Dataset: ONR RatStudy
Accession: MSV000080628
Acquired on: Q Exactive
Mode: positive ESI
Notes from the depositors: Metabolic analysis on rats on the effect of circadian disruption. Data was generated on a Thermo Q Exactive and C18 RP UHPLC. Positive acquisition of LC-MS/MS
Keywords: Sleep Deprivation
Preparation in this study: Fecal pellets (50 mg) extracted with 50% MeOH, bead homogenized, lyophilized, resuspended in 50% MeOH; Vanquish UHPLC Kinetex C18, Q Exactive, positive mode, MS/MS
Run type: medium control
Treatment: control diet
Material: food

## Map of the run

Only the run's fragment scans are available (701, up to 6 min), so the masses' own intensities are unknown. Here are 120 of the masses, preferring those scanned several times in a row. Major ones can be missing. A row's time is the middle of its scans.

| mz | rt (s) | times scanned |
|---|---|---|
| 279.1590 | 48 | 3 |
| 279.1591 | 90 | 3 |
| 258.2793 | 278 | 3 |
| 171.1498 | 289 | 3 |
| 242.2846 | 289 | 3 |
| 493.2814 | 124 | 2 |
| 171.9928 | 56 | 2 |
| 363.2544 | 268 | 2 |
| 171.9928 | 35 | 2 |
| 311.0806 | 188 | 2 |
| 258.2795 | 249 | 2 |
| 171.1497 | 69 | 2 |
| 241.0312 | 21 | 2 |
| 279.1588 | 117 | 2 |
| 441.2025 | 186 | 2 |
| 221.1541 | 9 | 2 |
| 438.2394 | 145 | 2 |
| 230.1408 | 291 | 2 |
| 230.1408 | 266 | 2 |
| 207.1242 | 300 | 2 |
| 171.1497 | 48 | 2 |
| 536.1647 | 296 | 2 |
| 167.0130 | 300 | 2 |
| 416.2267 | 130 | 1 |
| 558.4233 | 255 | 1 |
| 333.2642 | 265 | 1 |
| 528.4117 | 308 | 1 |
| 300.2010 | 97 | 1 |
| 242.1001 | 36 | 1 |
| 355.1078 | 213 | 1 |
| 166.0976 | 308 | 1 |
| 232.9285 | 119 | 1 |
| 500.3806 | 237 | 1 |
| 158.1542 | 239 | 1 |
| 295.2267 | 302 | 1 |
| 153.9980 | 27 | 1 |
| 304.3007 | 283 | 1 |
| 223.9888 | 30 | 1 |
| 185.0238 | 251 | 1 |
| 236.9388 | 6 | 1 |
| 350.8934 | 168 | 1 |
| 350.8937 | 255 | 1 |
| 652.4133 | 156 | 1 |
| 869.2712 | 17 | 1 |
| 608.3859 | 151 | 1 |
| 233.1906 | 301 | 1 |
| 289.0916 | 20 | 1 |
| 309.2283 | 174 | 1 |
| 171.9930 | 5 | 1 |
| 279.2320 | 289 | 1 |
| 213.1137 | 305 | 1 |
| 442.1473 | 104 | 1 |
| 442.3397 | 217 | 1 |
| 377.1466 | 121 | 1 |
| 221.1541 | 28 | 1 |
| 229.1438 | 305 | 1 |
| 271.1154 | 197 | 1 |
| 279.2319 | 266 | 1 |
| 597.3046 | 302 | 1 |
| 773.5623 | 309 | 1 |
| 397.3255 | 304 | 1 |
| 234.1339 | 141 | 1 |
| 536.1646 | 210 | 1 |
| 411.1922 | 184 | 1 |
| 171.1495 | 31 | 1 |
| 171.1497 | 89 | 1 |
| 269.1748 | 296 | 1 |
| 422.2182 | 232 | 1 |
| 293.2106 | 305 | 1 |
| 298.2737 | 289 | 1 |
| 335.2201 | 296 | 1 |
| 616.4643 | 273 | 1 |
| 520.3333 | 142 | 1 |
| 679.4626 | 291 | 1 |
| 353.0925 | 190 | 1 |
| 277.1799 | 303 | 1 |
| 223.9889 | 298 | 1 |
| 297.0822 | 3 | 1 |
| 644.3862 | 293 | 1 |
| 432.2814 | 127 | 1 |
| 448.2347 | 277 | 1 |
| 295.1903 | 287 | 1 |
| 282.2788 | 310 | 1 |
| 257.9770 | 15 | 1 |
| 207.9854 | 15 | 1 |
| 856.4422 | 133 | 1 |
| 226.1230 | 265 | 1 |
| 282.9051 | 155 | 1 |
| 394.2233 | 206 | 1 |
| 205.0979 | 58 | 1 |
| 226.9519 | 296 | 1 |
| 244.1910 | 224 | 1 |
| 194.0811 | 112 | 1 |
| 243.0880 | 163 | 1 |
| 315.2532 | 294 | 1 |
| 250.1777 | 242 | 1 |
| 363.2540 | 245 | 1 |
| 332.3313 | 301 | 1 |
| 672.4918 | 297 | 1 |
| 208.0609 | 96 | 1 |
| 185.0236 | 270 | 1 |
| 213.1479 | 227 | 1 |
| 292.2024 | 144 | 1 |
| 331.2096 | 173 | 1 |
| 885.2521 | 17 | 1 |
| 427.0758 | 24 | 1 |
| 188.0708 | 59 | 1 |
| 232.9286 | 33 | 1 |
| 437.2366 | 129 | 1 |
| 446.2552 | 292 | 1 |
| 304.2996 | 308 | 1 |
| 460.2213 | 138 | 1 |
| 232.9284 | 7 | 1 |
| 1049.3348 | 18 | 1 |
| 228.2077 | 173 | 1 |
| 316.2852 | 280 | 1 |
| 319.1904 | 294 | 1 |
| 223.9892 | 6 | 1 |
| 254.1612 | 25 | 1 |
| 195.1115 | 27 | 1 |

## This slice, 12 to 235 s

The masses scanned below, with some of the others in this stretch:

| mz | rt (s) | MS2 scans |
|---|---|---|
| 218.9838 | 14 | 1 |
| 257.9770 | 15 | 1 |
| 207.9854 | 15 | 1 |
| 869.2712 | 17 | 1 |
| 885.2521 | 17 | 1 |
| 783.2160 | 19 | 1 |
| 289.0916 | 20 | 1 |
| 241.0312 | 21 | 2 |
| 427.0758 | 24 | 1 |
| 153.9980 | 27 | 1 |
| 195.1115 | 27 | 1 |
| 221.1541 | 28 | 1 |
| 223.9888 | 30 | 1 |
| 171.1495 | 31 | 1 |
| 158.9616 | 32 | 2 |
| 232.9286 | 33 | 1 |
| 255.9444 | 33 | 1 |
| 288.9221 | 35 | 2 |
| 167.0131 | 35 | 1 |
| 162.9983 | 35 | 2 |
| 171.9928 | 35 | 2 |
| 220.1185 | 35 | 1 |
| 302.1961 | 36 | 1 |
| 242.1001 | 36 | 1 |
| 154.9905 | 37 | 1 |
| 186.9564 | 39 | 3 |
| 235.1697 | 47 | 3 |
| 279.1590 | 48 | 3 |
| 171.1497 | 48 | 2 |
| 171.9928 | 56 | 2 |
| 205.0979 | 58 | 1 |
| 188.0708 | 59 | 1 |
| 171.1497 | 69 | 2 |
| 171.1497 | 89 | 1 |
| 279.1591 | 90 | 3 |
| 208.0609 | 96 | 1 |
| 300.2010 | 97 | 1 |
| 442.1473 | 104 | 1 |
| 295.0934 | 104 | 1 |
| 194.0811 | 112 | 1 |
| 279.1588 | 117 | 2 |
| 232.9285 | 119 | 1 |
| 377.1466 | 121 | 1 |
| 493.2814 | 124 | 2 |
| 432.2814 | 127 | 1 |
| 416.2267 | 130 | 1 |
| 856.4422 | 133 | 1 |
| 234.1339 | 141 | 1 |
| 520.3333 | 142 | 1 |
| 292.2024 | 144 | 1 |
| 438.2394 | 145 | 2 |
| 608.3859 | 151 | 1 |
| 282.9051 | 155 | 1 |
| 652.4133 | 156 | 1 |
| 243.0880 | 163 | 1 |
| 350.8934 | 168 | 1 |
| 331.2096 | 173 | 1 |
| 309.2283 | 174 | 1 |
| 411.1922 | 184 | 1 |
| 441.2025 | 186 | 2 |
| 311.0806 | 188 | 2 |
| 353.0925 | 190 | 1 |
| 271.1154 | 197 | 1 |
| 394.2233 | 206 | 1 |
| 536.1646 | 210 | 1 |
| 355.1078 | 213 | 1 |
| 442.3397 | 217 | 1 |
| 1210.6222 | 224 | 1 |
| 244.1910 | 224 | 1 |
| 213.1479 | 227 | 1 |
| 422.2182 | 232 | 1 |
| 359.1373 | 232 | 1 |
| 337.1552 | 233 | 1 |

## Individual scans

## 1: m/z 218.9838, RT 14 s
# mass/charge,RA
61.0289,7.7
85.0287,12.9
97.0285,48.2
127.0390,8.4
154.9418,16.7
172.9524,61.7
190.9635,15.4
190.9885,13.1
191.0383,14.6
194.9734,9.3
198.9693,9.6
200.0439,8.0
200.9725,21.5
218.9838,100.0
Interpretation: Likely iron adduct ion: FeC6H8N2O2Na+.

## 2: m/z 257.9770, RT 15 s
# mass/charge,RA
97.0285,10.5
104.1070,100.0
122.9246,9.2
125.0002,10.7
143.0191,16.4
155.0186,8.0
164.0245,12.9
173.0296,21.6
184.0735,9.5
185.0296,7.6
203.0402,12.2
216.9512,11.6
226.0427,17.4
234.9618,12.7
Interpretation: Likely inorganic or metal-containing ion. This scan alone may not settle the call.

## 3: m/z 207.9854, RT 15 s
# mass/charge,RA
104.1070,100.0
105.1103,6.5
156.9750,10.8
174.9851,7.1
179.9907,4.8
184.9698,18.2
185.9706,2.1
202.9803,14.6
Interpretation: Likely inorganic or metal-containing ion.

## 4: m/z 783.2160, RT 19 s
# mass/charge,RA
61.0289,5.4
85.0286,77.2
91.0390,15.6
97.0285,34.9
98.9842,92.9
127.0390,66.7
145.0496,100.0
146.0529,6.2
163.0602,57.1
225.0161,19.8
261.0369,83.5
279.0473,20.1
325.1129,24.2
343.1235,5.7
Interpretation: Small ions: 97.0285 C5H5O2+, 91.0390 C3H7O3+, 85.0286 C4H5O2+, 61.0289 C2H5O2+. No confident formula. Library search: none.

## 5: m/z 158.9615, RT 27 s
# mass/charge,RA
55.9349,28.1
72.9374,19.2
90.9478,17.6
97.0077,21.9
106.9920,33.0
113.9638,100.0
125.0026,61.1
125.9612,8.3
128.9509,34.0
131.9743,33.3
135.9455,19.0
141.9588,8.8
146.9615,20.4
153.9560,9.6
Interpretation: Likely salt cluster ion.

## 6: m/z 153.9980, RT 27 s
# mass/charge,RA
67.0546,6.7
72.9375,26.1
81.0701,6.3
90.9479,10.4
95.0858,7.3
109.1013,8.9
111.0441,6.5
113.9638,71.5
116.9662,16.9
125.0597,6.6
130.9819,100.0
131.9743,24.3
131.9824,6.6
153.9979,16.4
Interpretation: No confident formula. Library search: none.

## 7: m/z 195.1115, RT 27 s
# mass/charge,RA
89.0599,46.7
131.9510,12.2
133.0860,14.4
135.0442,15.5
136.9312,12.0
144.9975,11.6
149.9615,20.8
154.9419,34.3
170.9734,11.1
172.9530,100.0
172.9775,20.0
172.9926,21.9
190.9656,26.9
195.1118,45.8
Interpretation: Small ions: 133.0860 C6H13O3+, 89.0599 C4H9O2+. No confident formula. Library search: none.

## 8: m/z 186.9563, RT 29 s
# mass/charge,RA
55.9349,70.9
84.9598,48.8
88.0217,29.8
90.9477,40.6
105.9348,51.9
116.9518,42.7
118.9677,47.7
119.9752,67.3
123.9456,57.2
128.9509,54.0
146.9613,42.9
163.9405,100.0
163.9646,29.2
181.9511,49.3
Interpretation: Likely inorganic or metal-containing ion.

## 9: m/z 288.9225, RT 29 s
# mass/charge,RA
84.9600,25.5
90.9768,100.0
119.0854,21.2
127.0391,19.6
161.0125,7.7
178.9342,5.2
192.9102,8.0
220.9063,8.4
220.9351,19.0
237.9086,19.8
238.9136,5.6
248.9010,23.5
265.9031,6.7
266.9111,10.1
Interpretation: Likely inorganic or metal-containing ion.

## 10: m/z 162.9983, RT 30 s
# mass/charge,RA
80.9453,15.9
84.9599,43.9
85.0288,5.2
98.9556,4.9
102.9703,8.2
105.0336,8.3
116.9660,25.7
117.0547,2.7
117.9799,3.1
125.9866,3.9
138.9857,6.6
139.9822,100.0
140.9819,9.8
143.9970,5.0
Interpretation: Likely inorganic or metal-containing ion. This scan alone may not settle the call.

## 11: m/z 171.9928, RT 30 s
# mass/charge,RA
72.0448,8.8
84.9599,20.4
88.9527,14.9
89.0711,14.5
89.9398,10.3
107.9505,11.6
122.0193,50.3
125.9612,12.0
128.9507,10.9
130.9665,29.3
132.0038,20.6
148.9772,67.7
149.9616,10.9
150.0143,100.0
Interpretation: Likely inorganic or metal-containing ion.

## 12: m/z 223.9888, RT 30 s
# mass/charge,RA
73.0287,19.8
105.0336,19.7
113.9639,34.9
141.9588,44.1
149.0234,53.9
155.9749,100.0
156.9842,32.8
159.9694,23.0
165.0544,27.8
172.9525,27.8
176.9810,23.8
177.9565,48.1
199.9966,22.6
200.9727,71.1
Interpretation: Likely inorganic or metal-containing ion.

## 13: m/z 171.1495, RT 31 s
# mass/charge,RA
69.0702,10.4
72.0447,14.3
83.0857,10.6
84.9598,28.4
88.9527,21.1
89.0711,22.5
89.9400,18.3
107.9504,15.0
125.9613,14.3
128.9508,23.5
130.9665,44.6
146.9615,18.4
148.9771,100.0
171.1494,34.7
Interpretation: Fragment formulas: 89.0711 C3H9N2O+, 83.0857 C6H11+, 72.0447 C3H6NO+. Ion formula probably C9H19N2O+. Some main peaks are unassigned, so the spectrum may be mixed.

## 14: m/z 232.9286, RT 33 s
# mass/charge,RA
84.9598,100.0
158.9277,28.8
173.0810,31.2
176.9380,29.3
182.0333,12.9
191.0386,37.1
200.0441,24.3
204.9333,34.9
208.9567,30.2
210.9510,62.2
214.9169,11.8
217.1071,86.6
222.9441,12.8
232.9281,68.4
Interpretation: Likely inorganic or metal-containing ion.

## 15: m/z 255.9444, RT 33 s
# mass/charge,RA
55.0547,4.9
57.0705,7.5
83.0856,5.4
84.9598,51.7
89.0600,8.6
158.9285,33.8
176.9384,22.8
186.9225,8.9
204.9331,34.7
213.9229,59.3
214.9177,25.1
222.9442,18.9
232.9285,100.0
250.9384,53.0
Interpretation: Likely inorganic or metal-containing ion.

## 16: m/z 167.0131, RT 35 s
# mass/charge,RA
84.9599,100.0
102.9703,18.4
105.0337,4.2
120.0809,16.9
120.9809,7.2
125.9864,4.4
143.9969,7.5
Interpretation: Likely calcium adduct ion: CaC5H7N2O2+.

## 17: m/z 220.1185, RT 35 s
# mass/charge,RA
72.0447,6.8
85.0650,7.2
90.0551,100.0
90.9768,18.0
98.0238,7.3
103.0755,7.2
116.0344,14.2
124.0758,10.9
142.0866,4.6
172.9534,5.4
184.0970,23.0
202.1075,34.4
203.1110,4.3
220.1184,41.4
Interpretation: Fragment formulas: 202.1075 C9H16NO4+, 184.0970 C9H14NO3+, 90.0551 C3H8NO2+. pantothenic acid, C9H17NO5, [M+H]+, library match (level 2). SMILES CC(C)(CO)C(O)C(=O)NCCC(=O)O. Class: Organooxygen compounds.

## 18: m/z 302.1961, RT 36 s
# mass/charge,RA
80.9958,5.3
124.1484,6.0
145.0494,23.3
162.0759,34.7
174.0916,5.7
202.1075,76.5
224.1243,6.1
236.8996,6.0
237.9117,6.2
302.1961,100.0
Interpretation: Assigned ions: 202.1075 C9H16NO4+, 162.0759 C6H12NO4+, 145.0494 C6H9O4+. Likely CC1(C)CC(O)CC(C)(C)N1CCOC(=O)CCC(=O)O (C15H27NO5, [M+H]+).
Possible structures for C15H27NO5 [M+H]+ (probability): CC1(C)CC(O)CC(C)(C)N1CCOC(=O)CCC(=O)O 71%; something else 29%

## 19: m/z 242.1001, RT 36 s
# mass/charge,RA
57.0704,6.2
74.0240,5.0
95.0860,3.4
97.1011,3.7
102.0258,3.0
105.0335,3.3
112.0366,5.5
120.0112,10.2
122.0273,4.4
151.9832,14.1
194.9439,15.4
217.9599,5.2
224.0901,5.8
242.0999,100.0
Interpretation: Comes out with scan 17, and the two masses fit one molecule, C9H17NO5, as [M+H]+ there and [M+Na]+ here. The ion is then C9H17NNaO5+.

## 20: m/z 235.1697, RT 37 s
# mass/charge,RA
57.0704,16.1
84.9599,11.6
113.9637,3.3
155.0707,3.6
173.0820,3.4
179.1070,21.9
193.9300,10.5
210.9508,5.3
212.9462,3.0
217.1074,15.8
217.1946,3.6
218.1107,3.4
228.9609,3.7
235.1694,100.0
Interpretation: Losses from the precursor: C4H8 to 179.1070. Likely 3,5-Ditert-butyl-4-hydroxybenzaldehyde, CC(C)(C)c1cc(C=O)cc(C(C)(C)C)c1O (C15H22O2, [M+H]+).

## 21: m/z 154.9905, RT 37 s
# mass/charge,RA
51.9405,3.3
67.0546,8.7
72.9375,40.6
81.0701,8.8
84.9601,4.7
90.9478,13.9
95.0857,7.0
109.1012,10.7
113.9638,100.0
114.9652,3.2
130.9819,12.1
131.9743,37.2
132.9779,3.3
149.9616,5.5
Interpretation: Likely inorganic or metal-containing ion.

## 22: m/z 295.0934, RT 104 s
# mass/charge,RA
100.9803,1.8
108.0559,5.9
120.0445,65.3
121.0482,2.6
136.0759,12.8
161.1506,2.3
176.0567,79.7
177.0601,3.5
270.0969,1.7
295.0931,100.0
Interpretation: Peaks explained: 176.0567 C7H6N5O+, 120.0445 C7H6NO+, 108.0559 C5H6N3+. The ion is C14H11N6O2+.

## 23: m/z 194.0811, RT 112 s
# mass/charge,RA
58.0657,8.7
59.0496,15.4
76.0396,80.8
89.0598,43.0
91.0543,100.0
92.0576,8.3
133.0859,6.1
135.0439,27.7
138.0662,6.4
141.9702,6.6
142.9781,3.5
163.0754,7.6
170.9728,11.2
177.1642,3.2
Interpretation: Assigned product ions: 91.0543 C7H7+, 76.0396 C2H6NO2+. Likely Phenylacetylglycine, O=C(O)CNC(=O)Cc1ccccc1 (C10H11NO3, [M+H]+). Class: Carboxylic acids and derivatives.
Possible structures for C10H11NO3 [M+H]+ (probability): Phenylacetylglycine, O=C(O)CNC(=O)Cc1ccccc1 88%; something else 12%

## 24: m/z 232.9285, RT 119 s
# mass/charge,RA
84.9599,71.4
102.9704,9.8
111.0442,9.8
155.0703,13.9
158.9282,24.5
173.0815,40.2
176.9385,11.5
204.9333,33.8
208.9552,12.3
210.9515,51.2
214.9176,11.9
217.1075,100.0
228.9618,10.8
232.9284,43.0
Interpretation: Likely inorganic or metal-containing ion.

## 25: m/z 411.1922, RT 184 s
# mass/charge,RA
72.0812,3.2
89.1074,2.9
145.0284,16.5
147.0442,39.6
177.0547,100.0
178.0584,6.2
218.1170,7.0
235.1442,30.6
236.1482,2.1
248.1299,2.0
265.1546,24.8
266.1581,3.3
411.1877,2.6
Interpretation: Peaks explained: 177.0547 C10H9O3+, 147.0442 C9H7O2+. Likely COc1cc(C=CC(=O)NCCCCNC(=O)C=Cc2ccc(O)cc2)ccc1O (C23H26N2O5, [M+H]+). Class: Cinnamic acids and derivatives.
Possible structures for C23H26N2O5 [M+H]+ (probability): COc1cc(C=CC(=O)NCCCCNC(=O)C=Cc2ccc(O)cc2)ccc1O 71%; Coumaroyl feruloylputrescine, COc1cc(C=CC(=O)N(CCCCN)C(=O)C=Cc2ccc(O)cc2)ccc1O 4%; something else 25%

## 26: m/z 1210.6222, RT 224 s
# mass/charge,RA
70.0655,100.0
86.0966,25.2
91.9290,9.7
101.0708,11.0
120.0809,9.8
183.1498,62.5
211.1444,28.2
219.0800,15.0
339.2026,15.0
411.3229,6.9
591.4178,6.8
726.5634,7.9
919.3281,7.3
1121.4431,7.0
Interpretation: Small ions: 120.0809 C8H10N+, 101.0708 C4H9N2O+, 86.0966 C5H12N+, 70.0655 C4H8N+. No confident formula. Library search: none.

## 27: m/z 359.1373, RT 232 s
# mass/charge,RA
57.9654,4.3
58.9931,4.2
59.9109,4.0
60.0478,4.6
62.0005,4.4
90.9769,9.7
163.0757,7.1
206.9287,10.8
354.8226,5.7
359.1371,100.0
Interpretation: The ion is C20H20N2NaO3+. Another ion of the same compound would help confirm this.

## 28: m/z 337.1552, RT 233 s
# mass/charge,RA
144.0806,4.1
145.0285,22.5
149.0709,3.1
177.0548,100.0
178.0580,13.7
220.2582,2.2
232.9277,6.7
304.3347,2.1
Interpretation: Fragments: 177.0548 C10H9O3+, 145.0285 C9H5O2+. Likely COc1cc(C=CC(=O)NCCc2c[nH]c3ccccc23)ccc1O (C20H20N2O3, [M+H]+).
Possible structures for C20H20N2O3 [M+H]+ (probability): COc1cc(C=CC(=O)NCCc2c[nH]c3ccccc23)ccc1O 75%; something else 25%

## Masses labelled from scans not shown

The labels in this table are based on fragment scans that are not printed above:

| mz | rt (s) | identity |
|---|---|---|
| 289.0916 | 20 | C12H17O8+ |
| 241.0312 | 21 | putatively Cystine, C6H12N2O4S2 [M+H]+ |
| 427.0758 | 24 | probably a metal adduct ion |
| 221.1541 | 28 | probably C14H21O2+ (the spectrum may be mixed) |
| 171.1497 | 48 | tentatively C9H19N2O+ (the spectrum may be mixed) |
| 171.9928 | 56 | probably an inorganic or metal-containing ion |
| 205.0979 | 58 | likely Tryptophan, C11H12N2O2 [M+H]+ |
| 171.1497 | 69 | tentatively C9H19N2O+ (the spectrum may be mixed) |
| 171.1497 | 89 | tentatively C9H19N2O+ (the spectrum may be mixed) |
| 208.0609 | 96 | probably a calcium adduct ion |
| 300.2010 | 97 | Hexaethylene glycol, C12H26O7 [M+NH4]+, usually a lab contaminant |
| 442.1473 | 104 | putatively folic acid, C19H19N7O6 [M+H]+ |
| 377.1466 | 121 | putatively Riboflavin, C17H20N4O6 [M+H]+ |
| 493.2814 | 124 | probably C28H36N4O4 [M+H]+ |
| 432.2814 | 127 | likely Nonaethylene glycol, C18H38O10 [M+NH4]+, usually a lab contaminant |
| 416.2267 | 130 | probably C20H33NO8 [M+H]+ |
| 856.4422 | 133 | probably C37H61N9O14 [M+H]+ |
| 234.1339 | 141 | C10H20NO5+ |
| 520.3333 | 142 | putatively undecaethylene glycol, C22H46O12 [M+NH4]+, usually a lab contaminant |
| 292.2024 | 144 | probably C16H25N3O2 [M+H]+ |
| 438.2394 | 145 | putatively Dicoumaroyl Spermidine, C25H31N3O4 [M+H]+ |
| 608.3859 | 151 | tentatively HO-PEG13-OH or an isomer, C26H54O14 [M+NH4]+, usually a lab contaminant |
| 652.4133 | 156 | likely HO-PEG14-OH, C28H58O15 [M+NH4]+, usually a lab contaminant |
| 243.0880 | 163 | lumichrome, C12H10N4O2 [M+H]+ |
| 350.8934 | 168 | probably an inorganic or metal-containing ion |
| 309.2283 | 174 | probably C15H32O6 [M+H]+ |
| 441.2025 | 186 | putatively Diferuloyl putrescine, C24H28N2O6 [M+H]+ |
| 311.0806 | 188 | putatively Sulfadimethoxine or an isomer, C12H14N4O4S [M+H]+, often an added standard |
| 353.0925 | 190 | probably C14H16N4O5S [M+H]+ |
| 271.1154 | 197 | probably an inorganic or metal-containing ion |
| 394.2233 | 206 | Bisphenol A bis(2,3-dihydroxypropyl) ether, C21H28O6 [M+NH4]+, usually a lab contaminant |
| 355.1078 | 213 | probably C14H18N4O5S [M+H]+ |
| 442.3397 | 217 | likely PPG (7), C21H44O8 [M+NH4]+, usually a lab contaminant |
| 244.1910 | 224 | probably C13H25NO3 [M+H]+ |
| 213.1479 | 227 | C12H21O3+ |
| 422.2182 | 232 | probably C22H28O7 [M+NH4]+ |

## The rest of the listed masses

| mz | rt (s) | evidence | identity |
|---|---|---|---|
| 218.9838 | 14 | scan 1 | probably an iron adduct ion |
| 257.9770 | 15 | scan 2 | probably an inorganic or metal-containing ion |
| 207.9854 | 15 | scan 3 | probably an inorganic or metal-containing ion |
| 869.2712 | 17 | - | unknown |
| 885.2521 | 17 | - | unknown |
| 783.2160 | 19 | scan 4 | unknown |
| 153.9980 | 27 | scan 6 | unknown |
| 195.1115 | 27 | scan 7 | unknown |
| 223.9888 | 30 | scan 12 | probably an inorganic or metal-containing ion |
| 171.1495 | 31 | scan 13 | tentatively C9H19N2O+ (the spectrum may be mixed) |
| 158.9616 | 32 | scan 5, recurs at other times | probably a salt cluster ion (perhaps background, or a peak's tail) |
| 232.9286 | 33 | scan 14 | probably an inorganic or metal-containing ion |
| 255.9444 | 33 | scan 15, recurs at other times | probably an inorganic or metal-containing ion (perhaps background, or a peak's tail) |
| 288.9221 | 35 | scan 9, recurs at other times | probably an inorganic or metal-containing ion (perhaps background, or a peak's tail) |
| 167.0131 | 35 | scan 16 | probably a calcium adduct ion |
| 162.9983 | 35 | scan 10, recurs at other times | probably an inorganic or metal-containing ion (perhaps background, or a peak's tail) |
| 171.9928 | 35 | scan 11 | probably an inorganic or metal-containing ion |
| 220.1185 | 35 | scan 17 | putatively pantothenic acid, C9H17NO5 [M+H]+ |
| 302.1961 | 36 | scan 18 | likely CC1(C)CC(O)CC(C)(C)N1CCOC(=O)CCC(=O)O, C15H27NO5 [M+H]+, usually a lab contaminant |
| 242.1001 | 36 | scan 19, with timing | probably [M+Na]+ of the molecule that gives 220.1185 (putatively pantothenic acid) |
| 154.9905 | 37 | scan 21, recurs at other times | probably an inorganic or metal-containing ion (perhaps background, or a peak's tail) |
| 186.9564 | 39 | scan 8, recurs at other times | probably an inorganic or metal-containing ion (perhaps background, or a peak's tail) |
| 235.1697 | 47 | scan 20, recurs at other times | likely 3,5-Ditert-butyl-4-hydroxybenzaldehyde, C15H22O2 [M+H]+, usually a lab contaminant (perhaps background, or a peak's tail) |
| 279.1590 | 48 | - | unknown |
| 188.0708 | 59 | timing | probably [M+H-NH3]+ of the molecule that gives 205.0979 (likely Tryptophan) |
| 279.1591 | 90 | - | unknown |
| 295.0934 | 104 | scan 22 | C14H11N6O2+ |
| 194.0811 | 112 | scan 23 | likely Phenylacetylglycine, C10H11NO3 [M+H]+ |
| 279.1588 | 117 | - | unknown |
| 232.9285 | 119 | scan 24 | probably an inorganic or metal-containing ion |
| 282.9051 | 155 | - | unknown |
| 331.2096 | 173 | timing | probably [M+Na]+ of the molecule that gives 309.2283 (C15H32O6) |
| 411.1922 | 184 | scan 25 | likely COc1cc(C=CC(=O)NCCCCNC(=O)C=Cc2ccc(O)cc2)ccc1O, C23H26N2O5 [M+H]+ |
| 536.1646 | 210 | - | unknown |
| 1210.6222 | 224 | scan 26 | unknown |
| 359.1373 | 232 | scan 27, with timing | probably [M+Na]+ of the molecule that gives 337.1552 (likely COc1cc(C=CC(=O)NCCc2c[nH]c3ccccc23)ccc1O) |
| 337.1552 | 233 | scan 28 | likely COc1cc(C=CC(=O)NCCc2c[nH]c3ccccc23)ccc1O, C20H20N2O3 [M+H]+ |

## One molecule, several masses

- At 35 s, 2 masses probably come from one molecule, putatively pantothenic acid (C9H17NO5): 220.1185 [M+H]+ and 242.1001 [M+Na]+.
- At 58 s, 2 masses probably come from one molecule, likely Tryptophan (C11H12N2O2): 205.0979 [M+H]+ and 188.0708 [M+H-NH3]+.
- At 174 s, 2 masses probably come from one molecule, C15H32O6: 309.2283 [M+H]+ and 331.2096 [M+Na]+.
- At 233 s, 2 masses probably come from one molecule, likely COc1cc(C=CC(=O)NCCc2c[nH]c3ccccc23)ccc1O (C20H20N2O3): 337.1552 [M+H]+ and 359.1373 [M+Na]+.